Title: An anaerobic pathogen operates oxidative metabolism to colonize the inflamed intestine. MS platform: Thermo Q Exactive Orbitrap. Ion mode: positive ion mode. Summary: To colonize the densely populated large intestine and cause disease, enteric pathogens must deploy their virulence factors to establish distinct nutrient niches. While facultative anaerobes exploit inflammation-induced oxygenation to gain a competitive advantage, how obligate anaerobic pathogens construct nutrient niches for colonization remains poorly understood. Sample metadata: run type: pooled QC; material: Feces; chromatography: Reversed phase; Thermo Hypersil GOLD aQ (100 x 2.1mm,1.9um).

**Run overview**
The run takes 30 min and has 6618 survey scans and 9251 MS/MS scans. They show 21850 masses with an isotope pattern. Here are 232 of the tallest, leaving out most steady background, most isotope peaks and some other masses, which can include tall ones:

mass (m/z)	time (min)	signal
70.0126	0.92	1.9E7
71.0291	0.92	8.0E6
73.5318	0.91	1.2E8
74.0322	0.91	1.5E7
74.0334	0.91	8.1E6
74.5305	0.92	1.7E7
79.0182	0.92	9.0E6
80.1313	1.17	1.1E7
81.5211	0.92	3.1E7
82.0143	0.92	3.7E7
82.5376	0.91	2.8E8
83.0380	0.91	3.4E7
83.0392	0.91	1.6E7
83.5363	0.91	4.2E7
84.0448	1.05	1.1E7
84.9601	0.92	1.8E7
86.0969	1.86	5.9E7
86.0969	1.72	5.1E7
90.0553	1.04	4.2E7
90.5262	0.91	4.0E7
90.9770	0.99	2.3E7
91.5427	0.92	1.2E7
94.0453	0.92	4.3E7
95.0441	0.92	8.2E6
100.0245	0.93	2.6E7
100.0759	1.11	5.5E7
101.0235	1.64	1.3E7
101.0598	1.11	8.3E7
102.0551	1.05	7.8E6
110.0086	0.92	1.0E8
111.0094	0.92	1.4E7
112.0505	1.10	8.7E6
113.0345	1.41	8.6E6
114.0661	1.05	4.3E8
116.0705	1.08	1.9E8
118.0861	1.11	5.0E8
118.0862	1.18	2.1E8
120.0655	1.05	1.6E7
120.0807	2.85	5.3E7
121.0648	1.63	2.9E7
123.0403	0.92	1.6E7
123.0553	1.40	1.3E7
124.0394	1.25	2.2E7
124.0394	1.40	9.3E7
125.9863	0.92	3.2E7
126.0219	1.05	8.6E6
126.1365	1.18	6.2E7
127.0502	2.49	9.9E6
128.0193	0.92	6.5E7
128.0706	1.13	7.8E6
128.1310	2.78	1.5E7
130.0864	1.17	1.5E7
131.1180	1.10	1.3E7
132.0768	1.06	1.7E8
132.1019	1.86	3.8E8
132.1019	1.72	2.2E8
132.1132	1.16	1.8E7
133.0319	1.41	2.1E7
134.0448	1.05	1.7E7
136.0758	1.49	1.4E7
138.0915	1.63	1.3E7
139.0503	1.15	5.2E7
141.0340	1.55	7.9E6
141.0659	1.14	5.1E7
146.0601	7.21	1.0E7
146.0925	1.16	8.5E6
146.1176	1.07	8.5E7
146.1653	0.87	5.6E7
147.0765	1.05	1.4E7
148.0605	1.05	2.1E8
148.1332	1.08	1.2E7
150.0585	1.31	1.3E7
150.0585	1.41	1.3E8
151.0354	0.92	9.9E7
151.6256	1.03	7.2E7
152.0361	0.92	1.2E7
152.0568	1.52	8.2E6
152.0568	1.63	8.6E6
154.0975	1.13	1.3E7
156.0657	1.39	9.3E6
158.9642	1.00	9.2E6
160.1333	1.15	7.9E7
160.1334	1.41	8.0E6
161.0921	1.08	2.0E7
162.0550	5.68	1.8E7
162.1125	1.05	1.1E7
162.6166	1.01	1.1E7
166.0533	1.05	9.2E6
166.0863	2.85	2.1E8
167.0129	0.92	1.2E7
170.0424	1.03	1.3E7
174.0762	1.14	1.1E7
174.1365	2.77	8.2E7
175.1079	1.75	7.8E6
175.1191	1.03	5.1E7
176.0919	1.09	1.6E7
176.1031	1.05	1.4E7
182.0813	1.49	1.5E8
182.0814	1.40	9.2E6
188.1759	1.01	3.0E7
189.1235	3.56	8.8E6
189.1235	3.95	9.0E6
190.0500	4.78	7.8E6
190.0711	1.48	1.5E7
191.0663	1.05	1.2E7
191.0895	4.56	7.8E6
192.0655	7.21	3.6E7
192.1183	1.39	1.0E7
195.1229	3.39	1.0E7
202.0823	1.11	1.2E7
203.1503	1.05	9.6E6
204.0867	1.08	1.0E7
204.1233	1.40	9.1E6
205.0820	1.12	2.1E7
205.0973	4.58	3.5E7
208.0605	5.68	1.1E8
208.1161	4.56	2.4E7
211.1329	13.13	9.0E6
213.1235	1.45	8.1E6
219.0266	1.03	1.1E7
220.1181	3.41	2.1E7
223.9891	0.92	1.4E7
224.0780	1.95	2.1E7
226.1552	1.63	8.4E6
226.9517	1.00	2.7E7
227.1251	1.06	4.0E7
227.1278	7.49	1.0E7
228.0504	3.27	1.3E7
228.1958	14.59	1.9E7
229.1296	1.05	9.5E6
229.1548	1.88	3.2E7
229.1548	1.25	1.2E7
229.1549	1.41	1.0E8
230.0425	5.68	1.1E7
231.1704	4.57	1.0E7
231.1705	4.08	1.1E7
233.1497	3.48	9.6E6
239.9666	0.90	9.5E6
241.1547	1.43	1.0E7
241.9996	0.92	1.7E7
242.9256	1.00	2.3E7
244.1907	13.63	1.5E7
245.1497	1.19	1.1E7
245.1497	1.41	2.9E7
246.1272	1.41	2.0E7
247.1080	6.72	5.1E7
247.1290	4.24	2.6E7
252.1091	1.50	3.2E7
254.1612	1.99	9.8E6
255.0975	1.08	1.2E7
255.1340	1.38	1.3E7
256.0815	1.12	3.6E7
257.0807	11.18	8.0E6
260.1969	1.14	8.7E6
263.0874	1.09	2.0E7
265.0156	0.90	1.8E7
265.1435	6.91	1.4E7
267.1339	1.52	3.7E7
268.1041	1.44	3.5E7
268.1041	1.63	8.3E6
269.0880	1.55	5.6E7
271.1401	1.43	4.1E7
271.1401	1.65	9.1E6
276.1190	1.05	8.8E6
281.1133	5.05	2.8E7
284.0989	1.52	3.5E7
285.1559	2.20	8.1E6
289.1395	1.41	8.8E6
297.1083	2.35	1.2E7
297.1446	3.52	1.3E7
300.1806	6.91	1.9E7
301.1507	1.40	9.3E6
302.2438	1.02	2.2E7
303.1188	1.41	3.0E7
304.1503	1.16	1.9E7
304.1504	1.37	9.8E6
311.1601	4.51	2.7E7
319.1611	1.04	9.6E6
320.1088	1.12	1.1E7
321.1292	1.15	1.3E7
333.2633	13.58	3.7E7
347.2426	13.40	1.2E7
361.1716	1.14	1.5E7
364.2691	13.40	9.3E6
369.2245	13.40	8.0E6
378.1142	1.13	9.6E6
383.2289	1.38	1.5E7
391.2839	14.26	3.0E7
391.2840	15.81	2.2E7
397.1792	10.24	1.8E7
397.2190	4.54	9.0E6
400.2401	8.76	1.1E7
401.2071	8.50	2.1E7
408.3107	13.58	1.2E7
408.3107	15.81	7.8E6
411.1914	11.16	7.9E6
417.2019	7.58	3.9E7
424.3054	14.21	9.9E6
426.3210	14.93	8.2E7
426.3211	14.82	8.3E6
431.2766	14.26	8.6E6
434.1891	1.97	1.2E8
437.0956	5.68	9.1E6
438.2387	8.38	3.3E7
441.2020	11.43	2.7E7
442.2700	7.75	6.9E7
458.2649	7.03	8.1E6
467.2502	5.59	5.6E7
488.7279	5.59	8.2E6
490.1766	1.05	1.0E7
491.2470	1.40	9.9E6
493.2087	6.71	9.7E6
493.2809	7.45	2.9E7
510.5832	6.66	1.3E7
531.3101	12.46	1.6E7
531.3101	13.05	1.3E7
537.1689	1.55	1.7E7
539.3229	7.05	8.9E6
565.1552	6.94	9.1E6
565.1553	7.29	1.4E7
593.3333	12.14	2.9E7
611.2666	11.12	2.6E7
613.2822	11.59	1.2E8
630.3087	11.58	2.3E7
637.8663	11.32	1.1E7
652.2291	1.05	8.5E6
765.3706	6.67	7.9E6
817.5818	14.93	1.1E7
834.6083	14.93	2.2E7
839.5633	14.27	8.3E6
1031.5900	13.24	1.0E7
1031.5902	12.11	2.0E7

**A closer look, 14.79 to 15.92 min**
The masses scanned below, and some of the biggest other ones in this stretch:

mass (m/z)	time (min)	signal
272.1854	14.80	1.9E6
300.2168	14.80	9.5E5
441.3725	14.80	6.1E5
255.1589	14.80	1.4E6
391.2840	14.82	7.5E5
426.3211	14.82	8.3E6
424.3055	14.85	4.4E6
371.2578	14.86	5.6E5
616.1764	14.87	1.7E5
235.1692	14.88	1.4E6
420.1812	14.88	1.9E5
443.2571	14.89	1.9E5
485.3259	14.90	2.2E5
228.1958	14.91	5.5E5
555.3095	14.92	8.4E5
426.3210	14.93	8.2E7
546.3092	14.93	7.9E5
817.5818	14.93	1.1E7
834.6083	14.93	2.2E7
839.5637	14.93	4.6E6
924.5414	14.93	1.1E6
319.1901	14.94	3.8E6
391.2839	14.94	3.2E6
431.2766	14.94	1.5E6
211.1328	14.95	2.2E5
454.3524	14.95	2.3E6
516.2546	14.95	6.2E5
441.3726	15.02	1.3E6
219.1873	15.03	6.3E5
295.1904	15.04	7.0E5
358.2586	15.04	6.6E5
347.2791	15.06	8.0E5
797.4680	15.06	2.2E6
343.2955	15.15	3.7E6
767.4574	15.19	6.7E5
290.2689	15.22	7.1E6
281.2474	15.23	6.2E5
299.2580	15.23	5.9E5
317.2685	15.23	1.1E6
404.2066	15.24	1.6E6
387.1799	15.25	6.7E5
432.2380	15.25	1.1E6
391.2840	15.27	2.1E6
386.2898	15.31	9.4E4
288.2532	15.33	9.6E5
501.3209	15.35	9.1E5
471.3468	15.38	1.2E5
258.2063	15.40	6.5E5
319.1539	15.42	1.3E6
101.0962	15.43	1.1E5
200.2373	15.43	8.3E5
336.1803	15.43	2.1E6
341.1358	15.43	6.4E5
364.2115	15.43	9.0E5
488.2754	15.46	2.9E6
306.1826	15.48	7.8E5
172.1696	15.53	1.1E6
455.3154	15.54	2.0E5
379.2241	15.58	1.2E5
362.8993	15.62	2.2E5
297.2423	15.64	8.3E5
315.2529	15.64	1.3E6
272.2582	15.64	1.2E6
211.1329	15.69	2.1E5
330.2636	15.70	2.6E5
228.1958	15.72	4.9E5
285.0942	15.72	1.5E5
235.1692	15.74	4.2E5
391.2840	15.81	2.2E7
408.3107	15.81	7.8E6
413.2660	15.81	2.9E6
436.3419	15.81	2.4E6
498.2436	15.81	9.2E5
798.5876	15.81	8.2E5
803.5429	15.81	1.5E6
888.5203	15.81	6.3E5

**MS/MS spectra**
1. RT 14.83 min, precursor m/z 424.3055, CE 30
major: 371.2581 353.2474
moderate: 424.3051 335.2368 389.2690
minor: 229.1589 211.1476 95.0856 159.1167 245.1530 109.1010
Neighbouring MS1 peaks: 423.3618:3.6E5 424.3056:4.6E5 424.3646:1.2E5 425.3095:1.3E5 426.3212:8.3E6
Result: Composition C24H42NO5+; not identified further. Estimated probability 1.00. Likely class: Steroids and steroid derivatives.
Peaks:
335.2368: C24H31O+
353.2474: C24H33O2+
371.2581: C24H35O3+
389.2690: C24H37O4+
424.3051: C24H42NO5+ precursor

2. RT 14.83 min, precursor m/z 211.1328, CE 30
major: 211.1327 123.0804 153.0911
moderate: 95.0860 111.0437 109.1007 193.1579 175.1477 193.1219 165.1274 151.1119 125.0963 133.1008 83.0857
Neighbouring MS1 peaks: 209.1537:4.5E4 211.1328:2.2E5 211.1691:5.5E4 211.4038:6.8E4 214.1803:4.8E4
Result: Composition C12H19O3+; not identified further. Estimated probability 1.00.
Peaks:
83.0857: C6H11+
95.0860: C7H11+
109.1007: C8H13+
111.0437: C6H7O2+
123.0804: C8H11O+
125.0963: C8H13O+
133.1008: C10H13+
151.1119: C10H15O+
153.0911: C9H13O2+
165.1274: C11H17O+
193.1219: C12H17O2+
211.1327: C12H19O3+ precursor

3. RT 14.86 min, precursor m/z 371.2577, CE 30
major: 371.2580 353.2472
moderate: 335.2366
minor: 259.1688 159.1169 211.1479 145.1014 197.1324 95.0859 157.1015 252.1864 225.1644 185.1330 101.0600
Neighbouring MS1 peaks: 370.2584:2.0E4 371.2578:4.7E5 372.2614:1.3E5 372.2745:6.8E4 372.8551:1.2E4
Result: Composition C24H35O3+; not identified further. Estimated probability 1.00. Likely class: Steroids and steroid derivatives. May be an in-source fragment.
Peaks:
95.0859: C7H11+
101.0600: C5H9O2+
145.1014: C11H13+
157.1015: C12H13+
159.1169: C12H15+
185.1330: C14H17+
197.1324: C15H17+
211.1479: C16H19+
225.1644: C17H21+
259.1688: C17H23O2+
335.2366: C24H31O+
353.2472: C24H33O2+
371.2580: C24H35O3+ precursor

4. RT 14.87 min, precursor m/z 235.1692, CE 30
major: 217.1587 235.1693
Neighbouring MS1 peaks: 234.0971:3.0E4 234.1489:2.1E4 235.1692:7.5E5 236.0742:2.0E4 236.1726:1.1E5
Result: Composition C15H23O2+; not identified further. Estimated probability 0.99.
Peaks:
217.1587: C15H21O+
235.1693: C15H23O2+ precursor
Chance of each structure for C15H22O2 [M+H]+:
CCC1CC(=O)CC2=CCC3CC21OC3(C)C: 6%
C=CC12CCC(C1)C(C)(C)C(=O)C21CCCO1: 4%
other: 90%

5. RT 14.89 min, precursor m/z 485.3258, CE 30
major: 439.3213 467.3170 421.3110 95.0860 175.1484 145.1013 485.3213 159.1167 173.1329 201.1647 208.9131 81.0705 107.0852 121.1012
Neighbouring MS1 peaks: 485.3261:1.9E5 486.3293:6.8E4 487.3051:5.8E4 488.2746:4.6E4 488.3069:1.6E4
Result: Ion C30H45O5+, likely [M+H]+ of C30H44O5; structure open. Estimated probability 0.91. Likely class: Prenol lipids. A better scan would help confirm this.
Peaks:
81.0705: C6H9+
95.0860: C7H11+
107.0852: C8H11+
121.1012: C9H13+
145.1013: C11H13+
159.1167: C12H15+
173.1329: C13H17+
175.1484: C13H19+
201.1647: C15H21+
421.3110: C29H41O2+
439.3213: C29H43O3+
467.3170: C30H43O4+
485.3213: C30H45O5+ precursor
Chance of each structure for C30H44O5 [M+H]+:
C=C(C)C1CCC2(C(=O)O)CCC3(C(=O)O)C(CCC4C5(C)CCC(=O)C(C)(C)C5CCC43C)C12: 9%
CC1(C(=O)O)CC(O)C2(C)CCC3(C)C(=CC(=O)C4C5(C)CCC(=O)C(C)(C)C5CCC43C)C2C1: 3%
Propapyriogenin A2, CC1(C)CC2C3=CC(O)C4C5(C)CCC(=O)C(C)(C)C5CCC4(C)C3(C)CCC2(C(=O)O)CC1=O: 3%
other: 85%

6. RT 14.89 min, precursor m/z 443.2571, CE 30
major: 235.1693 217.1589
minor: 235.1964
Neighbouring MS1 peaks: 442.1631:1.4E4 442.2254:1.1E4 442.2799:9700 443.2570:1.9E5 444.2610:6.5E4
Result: Candidate ion formulas, none certain: C22H39N2O5S+ 0.46; C30H35O3+ 0.14; C23H40O6P+ 0.08. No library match.

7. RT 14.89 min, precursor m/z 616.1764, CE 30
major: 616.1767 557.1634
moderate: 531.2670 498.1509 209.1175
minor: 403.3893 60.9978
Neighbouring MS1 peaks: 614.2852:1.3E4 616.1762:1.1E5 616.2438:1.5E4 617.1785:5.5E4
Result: Candidate ion formulas, none certain: C35H29F3NO4S+ 0.19. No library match.

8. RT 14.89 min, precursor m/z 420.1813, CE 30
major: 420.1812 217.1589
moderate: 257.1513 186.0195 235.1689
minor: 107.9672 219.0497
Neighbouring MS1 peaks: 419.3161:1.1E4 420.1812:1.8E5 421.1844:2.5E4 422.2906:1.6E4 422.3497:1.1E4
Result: Ion C20H31NNaO5S+, likely [M+Na]+ of C20H31NO5S; structure open. Estimated probability 0.75.
Peaks:
217.1589: C15H21O+
235.1689: C15H23O2+
257.1513: C15H22NaO2+
420.1812: C20H31NNaO5S+ precursor

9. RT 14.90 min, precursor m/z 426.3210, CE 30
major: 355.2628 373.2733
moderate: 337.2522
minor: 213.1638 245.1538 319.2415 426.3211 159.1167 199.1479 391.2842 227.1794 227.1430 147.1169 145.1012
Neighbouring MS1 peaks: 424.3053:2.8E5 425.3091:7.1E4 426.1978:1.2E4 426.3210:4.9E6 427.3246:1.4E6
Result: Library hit: cholic acid; C24H40O5; [M+NH4]+; OC1CC2CC(O)CCC2(C)C2CC(O)C3(C)C(C(C)CCC(=O)O)CCC3C12. Isomers are not excluded. Compound class: Steroids and steroid derivatives.
Peaks:
145.1012: C11H13+
147.1169: C11H15+
159.1167: C12H15+
199.1479: C15H19+
213.1638: C16H21+
227.1430: C16H19O+
227.1794: C17H23+
337.2522: C24H33O+
355.2628: C24H35O2+
373.2733: C24H37O3+
391.2842: C24H39O4+
426.3211: C24H44NO5+ precursor

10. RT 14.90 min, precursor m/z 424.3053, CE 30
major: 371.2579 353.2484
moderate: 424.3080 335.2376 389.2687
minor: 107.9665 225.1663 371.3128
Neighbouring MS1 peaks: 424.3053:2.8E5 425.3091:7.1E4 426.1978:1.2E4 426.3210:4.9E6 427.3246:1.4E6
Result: Composition C24H42NO5+; not identified further. Estimated probability 1.00. Likely class: Steroids and steroid derivatives.
Peaks:
335.2376: C24H31O+
353.2484: C24H33O2+
371.2579: C24H35O3+
389.2687: C24H37O4+
424.3080: C24H42NO5+ precursor

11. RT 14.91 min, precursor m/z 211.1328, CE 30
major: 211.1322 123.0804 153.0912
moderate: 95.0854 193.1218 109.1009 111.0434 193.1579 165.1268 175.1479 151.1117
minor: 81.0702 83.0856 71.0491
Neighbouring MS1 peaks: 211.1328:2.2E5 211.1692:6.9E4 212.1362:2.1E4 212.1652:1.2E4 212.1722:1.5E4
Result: Composition C12H19O3+; not identified further. Estimated probability 1.00.
Peaks:
71.0491: C4H7O+
81.0702: C6H9+
83.0856: C6H11+
95.0854: C7H11+
109.1009: C8H13+
111.0434: C6H7O2+
123.0804: C8H11O+
151.1117: C10H15O+
153.0912: C9H13O2+
165.1268: C11H17O+
193.1218: C12H17O2+
211.1322: C12H19O3+ precursor

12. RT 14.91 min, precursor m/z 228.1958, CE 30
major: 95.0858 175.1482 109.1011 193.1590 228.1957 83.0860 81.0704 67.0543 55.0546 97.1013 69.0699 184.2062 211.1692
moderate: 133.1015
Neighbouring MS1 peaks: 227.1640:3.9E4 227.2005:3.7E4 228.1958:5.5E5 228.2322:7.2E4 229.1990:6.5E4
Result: Composition C13H26NO2+; not identified further. Estimated probability 1.00. Likely class: Fatty Acyls.
Peaks:
55.0546: C4H7+
67.0543: C5H7+
69.0699: C5H9+
81.0704: C6H9+
83.0860: C6H11+
95.0858: C7H11+
97.1013: C7H13+
109.1011: C8H13+
133.1015: C10H13+
175.1482: C13H19+
184.2062: C12H26N+
193.1590: C13H21O+
211.1692: C13H23O2+
228.1957: C13H26NO2+ precursor

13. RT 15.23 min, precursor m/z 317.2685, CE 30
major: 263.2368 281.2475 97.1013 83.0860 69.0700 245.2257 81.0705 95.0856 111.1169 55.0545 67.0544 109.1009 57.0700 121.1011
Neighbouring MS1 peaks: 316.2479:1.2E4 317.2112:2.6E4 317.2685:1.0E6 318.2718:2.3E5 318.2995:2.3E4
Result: [M+H]+ of C18H36O4; a weak lead is 9,10-Dihydroxystearic acid, CCCCCCCCC(O)C(O)CCCCCCCC(=O)O or something close to it. Estimated probability 0.57.
Peaks:
55.0545: C4H7+
57.0700: C4H9+
67.0544: C5H7+
69.0700: C5H9+
81.0705: C6H9+
83.0860: C6H11+
95.0856: C7H11+
97.1013: C7H13+
109.1009: C8H13+
111.1169: C8H15+
121.1011: C9H13+
245.2257: C18H29+
263.2368: C18H31O+
281.2475: C18H33O2+
Chance of each structure for C18H36O4 [M+H]+:
9,10-Dihydroxystearic acid, CCCCCCCCC(O)C(O)CCCCCCCC(=O)O: 44%
9,18-dihydroxyoctadecanoic acid, O=C(O)CCCCCCCC(O)CCCCCCCCCO: 7%
8,11-dihydroxyoctadecanoic acid, CCCCCCCC(O)CCC(O)CCCCCCC(=O)O: 3%
other: 46%

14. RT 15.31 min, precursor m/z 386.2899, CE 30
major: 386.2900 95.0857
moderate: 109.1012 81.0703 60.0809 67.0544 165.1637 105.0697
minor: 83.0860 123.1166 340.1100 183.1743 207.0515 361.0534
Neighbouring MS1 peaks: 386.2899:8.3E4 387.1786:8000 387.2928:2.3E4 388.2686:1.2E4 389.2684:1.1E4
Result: Tentatively the lipid CAR 14:1;O (C21H39NO5, [M+H]+). Estimated probability 0.50.
Peaks:
60.0809: C3H10N+
67.0544: C5H7+
81.0703: C6H9+
83.0860: C6H11+
95.0857: C7H11+
105.0697: C8H9+
109.1012: C8H13+
123.1166: C9H15+
165.1637: C12H21+
183.1743: C12H23O+
386.2900: C21H40NO5+ precursor

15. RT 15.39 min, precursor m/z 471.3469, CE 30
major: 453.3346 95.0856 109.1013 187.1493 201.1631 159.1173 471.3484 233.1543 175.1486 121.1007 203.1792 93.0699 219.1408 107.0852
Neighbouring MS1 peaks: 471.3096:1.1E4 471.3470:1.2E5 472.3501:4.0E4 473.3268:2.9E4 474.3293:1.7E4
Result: Ion C30H47O4+, likely [M+H]+ of C30H46O4; structure open. Estimated probability 0.91. Likely class: Prenol lipids.
Peaks:
93.0699: C7H9+
95.0856: C7H11+
107.0852: C8H11+
109.1013: C8H13+
121.1007: C9H13+
159.1173: C12H15+
175.1486: C13H19+
201.1631: C15H21+
203.1792: C15H23+
233.1543: C15H21O2+
471.3484: C30H47O4+ precursor
Chance of each structure for C30H46O4 [M+H]+:
Gypsogenin, CC1(C)CCC2(C(=O)O)CCC3(C)C(=CCC4C5(C)CCC(O)C(C)(C=O)C5CCC43C)C2C1: 23%
C=C(C)C1CCC2(C(=O)O)CCC3(C)C(CCC4C5(C)CCC(=O)C(C)(CO)C5CCC43C)C12: 5%
3beta-3,24-Dihydroxy-9(11),12-oleanadien-30-oic acid, CC1(C(=O)O)CCC2(C)CCC3(C)C(=CC=C4C5(C)CCC(O)C(C)(CO)C5CCC43C)C2C1: 4%
other: 68%

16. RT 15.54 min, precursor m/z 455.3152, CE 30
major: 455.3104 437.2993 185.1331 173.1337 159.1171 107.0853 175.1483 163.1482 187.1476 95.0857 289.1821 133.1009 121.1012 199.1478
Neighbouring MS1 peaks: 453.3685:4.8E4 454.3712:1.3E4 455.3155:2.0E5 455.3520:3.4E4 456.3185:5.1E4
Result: Low-mass fragments fit 163.1482 C12H19+, 159.1171 C12H15+, 133.1009 C10H13+, 121.1012 C9H13+, 107.0853 C8H11+, 95.0857 C7H11+. Formula: undetermined. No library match.

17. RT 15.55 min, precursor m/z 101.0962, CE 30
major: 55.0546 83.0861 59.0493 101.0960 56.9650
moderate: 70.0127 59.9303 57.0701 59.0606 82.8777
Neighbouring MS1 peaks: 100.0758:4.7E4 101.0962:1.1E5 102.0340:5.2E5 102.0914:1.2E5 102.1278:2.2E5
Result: Ion C6H13O+, likely [M+H]+ of C6H12O; structure open. Estimated probability 0.87.
Peaks:
55.0546: C4H7+
57.0701: C4H9+
59.0493: C3H7O+
83.0861: C6H11+
101.0960: C6H13O+ precursor
Chance of each structure for C6H12O [M+H]+:
Ethyl isopropyl ketone, CCC(=O)C(C)C: 12%
Methyl isobutyl ketone, CC(=O)CC(C)C: 3%
other: 85%

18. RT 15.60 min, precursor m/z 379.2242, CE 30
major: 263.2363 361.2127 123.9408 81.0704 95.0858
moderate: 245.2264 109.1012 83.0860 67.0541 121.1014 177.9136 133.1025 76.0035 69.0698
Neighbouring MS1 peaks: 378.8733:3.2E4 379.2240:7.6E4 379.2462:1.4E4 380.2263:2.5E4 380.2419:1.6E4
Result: Losses from the precursor: H2O to 361.2127. Low-mass fragments fit 121.1014 C9H13+, 109.1012 C8H13+, 95.0858 C7H11+, 83.0860 C6H11+, 81.0704 C6H9+, 69.0698 C5H9+, 67.0541 C5H7+. Formula: undetermined. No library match.

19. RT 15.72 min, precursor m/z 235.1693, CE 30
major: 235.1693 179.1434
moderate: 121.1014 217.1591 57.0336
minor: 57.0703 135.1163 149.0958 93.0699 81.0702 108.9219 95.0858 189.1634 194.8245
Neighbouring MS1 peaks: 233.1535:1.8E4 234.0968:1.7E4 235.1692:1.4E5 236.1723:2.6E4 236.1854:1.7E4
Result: Composition C15H23O2+; not identified further. Estimated probability 1.00.
Peaks:
57.0336: C3H5O+
57.0703: C4H9+
81.0702: C6H9+
93.0699: C7H9+
95.0858: C7H11+
121.1014: C9H13+
135.1163: C10H15+
149.0958: C10H13O+
179.1434: C12H19O+
189.1634: C14H21+
217.1591: C15H21O+
235.1693: C15H23O2+ precursor

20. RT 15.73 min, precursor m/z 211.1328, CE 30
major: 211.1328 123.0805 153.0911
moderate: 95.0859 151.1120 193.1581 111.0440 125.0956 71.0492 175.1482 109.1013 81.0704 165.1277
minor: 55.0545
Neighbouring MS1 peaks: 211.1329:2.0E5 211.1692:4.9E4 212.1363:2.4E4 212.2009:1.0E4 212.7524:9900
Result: Composition C12H19O3+; not identified further. Estimated probability 1.00.
Peaks:
55.0545: C4H7+
71.0492: C4H7O+
81.0704: C6H9+
95.0859: C7H11+
109.1013: C8H13+
111.0440: C6H7O2+
123.0805: C8H11O+
125.0956: C8H13O+
151.1120: C10H15O+
153.0911: C9H13O2+
165.1277: C11H17O+
211.1328: C12H19O3+ precursor

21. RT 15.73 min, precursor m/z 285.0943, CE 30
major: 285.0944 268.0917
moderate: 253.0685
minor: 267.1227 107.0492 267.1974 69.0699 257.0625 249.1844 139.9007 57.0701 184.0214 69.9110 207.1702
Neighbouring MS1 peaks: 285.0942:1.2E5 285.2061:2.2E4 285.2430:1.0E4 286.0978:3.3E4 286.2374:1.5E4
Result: Losses from the precursor: CH4O to 253.0685. Candidate ion formulas, none certain: C17H17O2S+ 0.62; C11H18NaO7+ 0.25. Assuming C17H17O2S+: fragments: 253.0685 C16H13OS+, 107.0492 C7H7O+. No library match.

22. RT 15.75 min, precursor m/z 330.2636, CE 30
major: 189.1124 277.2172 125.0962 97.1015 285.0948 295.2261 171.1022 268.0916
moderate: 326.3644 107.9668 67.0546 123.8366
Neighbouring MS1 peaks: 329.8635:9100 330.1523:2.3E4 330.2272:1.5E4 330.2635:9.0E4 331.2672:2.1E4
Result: Composition C18H36NO4+; not identified further. Estimated probability 1.00. Likely class: Fatty Acyls.
Peaks:
67.0546: C5H7+
97.1015: C7H13+
125.0962: C8H13O+
171.1022: C9H15O3+
189.1124: C9H17O4+
277.2172: C18H29O2+
295.2261: C18H31O3+
Chance of each structure for C18H32O4 [M+NH4]+:
9-[(Z)-non-2-enoxy]-9-oxononanoic acid, CCCCCCC=CCOC(=O)CCCCCCCC(=O)O: 49%
other: 51%

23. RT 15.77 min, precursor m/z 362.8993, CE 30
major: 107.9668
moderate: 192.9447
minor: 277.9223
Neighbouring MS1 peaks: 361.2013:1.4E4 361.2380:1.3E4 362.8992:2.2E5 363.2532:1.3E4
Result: Probably not a sample metabolite as such: salt cluster ion, N4O12Na5+. Estimated probability 0.97.

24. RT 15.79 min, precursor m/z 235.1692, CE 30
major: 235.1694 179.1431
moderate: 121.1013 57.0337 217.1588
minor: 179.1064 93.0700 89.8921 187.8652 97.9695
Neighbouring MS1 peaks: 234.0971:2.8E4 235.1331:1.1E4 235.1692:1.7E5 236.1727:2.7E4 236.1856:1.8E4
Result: Composition C15H23O2+; not identified further. Estimated probability 1.00.
Peaks:
57.0337: C3H5O+
93.0700: C7H9+
121.1013: C9H13+
179.1064: C11H15O2+
179.1431: C12H19O+
217.1588: C15H21O+
235.1694: C15H23O2+ precursor

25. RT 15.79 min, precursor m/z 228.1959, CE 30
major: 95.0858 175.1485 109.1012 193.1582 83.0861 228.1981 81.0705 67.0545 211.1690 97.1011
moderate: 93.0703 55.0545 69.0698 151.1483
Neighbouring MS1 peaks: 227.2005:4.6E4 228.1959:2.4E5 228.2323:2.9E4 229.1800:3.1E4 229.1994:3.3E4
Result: Composition C13H26NO2+; not identified further. Estimated probability 1.00. Likely class: Fatty Acyls.
Peaks:
55.0545: C4H7+
67.0545: C5H7+
69.0698: C5H9+
81.0705: C6H9+
83.0861: C6H11+
93.0703: C7H9+
95.0858: C7H11+
97.1011: C7H13+
109.1012: C8H13+
151.1483: C11H19+
175.1485: C13H19+
193.1582: C13H21O+
211.1690: C13H23O2+
228.1981: C13H26NO2+ precursor

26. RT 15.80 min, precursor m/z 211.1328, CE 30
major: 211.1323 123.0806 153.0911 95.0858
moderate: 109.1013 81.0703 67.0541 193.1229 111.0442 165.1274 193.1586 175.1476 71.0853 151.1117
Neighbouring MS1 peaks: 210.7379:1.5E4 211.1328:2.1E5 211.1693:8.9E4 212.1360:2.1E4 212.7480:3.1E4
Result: Composition C12H19O3+; not identified further. Estimated probability 1.00.
Peaks:
67.0541: C5H7+
71.0853: C5H11+
81.0703: C6H9+
95.0858: C7H11+
109.1013: C8H13+
111.0442: C6H7O2+
123.0806: C8H11O+
151.1117: C10H15O+
153.0911: C9H13O2+
165.1274: C11H17O+
193.1229: C12H17O2+
211.1323: C12H19O3+ precursor

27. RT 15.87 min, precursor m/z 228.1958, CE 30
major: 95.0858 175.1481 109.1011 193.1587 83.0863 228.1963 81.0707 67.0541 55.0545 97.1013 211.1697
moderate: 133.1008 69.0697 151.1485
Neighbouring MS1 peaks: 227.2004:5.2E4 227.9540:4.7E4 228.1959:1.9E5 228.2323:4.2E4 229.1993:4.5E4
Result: Composition C13H26NO2+; not identified further. Estimated probability 1.00. Likely class: Fatty Acyls.
Peaks:
55.0545: C4H7+
67.0541: C5H7+
69.0697: C5H9+
81.0707: C6H9+
83.0863: C6H11+
95.0858: C7H11+
97.1013: C7H13+
109.1011: C8H13+
133.1008: C10H13+
151.1485: C11H19+
175.1481: C13H19+
193.1587: C13H21O+
211.1697: C13H23O2+
228.1963: C13H26NO2+ precursor

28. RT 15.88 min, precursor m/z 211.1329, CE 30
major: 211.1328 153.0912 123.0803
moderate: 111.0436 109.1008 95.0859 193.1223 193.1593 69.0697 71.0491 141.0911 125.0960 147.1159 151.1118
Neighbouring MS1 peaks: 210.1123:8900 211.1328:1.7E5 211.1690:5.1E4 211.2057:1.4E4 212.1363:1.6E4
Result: Composition C12H19O3+; not identified further. Estimated probability 1.00.
Peaks:
69.0697: C5H9+
71.0491: C4H7O+
95.0859: C7H11+
109.1008: C8H13+
111.0436: C6H7O2+
123.0803: C8H11O+
125.0960: C8H13O+
141.0911: C8H13O2+
151.1118: C10H15O+
153.0912: C9H13O2+
193.1223: C12H17O2+
211.1328: C12H19O3+ precursor

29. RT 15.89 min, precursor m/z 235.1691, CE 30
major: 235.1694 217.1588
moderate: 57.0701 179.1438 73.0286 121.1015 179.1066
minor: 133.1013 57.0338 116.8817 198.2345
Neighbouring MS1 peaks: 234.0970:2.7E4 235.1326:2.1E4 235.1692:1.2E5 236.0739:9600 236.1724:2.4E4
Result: Composition C15H23O2+; not identified further. Estimated probability 1.00.
Peaks:
57.0338: C3H5O+
57.0701: C4H9+
73.0286: C3H5O2+
121.1015: C9H13+
133.1013: C10H13+
179.1066: C11H15O2+
179.1438: C12H19O+
217.1588: C15H21O+
235.1694: C15H23O2+ precursor

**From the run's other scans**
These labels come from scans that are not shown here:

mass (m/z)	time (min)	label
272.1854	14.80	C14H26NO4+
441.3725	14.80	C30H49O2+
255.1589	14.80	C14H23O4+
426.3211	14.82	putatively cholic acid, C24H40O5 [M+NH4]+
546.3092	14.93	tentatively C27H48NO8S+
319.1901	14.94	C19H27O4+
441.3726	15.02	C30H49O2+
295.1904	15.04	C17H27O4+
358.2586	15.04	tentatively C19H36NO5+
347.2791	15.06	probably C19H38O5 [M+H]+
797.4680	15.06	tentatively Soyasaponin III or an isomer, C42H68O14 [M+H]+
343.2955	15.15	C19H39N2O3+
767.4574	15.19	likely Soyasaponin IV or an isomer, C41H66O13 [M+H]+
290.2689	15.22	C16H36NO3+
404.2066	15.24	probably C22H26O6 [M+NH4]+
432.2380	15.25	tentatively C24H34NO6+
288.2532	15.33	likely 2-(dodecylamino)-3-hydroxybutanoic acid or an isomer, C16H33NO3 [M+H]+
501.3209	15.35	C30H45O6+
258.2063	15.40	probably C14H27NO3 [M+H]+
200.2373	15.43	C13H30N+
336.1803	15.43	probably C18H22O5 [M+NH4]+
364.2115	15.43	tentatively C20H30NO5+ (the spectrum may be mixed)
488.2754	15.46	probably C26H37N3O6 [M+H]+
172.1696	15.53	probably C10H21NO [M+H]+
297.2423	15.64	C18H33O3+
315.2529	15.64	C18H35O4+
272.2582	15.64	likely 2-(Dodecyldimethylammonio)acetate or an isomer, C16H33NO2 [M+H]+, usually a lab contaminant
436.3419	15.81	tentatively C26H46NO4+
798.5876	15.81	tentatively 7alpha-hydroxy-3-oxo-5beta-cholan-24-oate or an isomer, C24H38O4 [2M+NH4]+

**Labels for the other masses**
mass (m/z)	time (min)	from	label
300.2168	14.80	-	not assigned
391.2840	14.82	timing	probably [M+H-H2O]+ of the molecule that gives 426.3211 (putatively cholic acid)
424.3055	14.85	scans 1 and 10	C24H42NO5+
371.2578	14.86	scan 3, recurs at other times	C24H35O3+ (perhaps background, or a peak's tail)
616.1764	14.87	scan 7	not assigned
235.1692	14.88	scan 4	C15H23O2+
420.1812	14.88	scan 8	probably C20H31NO5S [M+Na]+
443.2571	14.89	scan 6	not assigned
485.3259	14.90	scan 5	probably C30H44O5 [M+H]+
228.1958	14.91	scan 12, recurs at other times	C13H26NO2+ (perhaps background, or a peak's tail)
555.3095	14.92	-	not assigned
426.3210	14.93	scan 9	putatively cholic acid, C24H40O5 [M+NH4]+
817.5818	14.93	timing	probably [2M+H]+ of the molecule that gives 426.3210 (putatively cholic acid)
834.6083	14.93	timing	probably [2M+NH4]+ of the molecule that gives 426.3210 (putatively cholic acid)
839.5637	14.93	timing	probably [2M+Na]+ of the molecule that gives 426.3210 (putatively cholic acid)
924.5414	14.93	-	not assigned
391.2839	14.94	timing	probably [M+H-H2O]+ of the molecule that gives 426.3210 (putatively cholic acid)
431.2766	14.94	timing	probably [M+Na]+ of the molecule that gives 426.3210 (putatively cholic acid)
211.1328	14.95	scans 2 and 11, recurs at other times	C12H19O3+ (perhaps background, or a peak's tail)
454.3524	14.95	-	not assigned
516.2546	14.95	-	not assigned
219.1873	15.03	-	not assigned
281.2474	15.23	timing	probably [M+H-2H2O]+ of the molecule that gives 317.2685 (tentatively 9,10-Dihydroxystearic acid or an isomer)
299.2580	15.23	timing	probably [M+H-H2O]+ of the molecule that gives 317.2685 (tentatively 9,10-Dihydroxystearic acid or an isomer)
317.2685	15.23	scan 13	tentatively 9,10-Dihydroxystearic acid or an isomer, C18H36O4 [M+H]+
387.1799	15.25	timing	probably [M+H]+ of the molecule that gives 404.2066 (C22H26O6)
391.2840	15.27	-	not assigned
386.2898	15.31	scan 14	tentatively CAR 14:1;O, C21H39NO5 [M+H]+
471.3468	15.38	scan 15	probably C30H46O4 [M+H]+
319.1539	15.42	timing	probably [M+H]+ of the molecule that gives 336.1803 (C18H22O5)
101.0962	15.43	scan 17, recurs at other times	probably C6H12O [M+H]+ (perhaps background, or a peak's tail)
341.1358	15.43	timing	probably [M+Na]+ of the molecule that gives 336.1803 (C18H22O5)
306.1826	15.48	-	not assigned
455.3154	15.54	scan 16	not assigned
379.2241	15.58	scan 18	not assigned
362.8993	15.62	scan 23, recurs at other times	probably a salt cluster ion (perhaps background, or a peak's tail)
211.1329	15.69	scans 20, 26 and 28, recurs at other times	C12H19O3+ (perhaps background, or a peak's tail)
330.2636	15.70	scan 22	C18H36NO4+
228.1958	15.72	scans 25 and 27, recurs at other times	C13H26NO2+ (perhaps background, or a peak's tail)
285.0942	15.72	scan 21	not assigned
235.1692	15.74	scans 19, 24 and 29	C15H23O2+
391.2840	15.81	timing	probably [M+H]+ of the molecule that gives 798.5876 (tentatively 7alpha-hydroxy-3-oxo-5beta-cholan-24-oate or an isomer)
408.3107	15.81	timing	probably [M+NH4]+ of the molecule that gives 798.5876 (tentatively 7alpha-hydroxy-3-oxo-5beta-cholan-24-oate or an isomer)
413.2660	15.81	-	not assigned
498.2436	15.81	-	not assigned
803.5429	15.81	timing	probably [2M+Na]+ of the molecule that gives 798.5876 (tentatively 7alpha-hydroxy-3-oxo-5beta-cholan-24-oate or an isomer)
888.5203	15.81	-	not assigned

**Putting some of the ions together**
- At 14.82 min, 2 masses probably come from one molecule, putatively cholic acid (C24H40O5): 426.3211 [M+NH4]+ and 391.2840 [M+H-H2O]+.
- At 14.93 min, 6 masses probably come from one molecule, putatively cholic acid (C24H40O5): 426.3210 [M+NH4]+, 431.2766 [M+Na]+, 391.2839 [M+H-H2O]+, 817.5818 [2M+H]+, 839.5637 [2M+Na]+ and 834.6083 [2M+NH4]+.
- At 15.23 min, 3 masses probably come from one molecule, tentatively 9,10-Dihydroxystearic acid or an isomer (C18H36O4): 317.2685 [M+H]+, 299.2580 [M+H-H2O]+ and 281.2474 [M+H-2H2O]+.
- At 15.24 min, 2 masses probably come from one molecule, C22H26O6: 404.2066 [M+NH4]+ and 387.1799 [M+H]+.
- At 15.43 min, 3 masses probably come from one molecule, C18H22O5: 336.1803 [M+NH4]+, 319.1539 [M+H]+ and 341.1358 [M+Na]+.
- At 15.81 min, 4 masses probably come from one molecule, tentatively 7alpha-hydroxy-3-oxo-5beta-cholan-24-oate or an isomer (C24H38O4): 798.5876 [2M+NH4]+, 391.2840 [M+H]+, 408.3107 [M+NH4]+ and 803.5429 [2M+Na]+.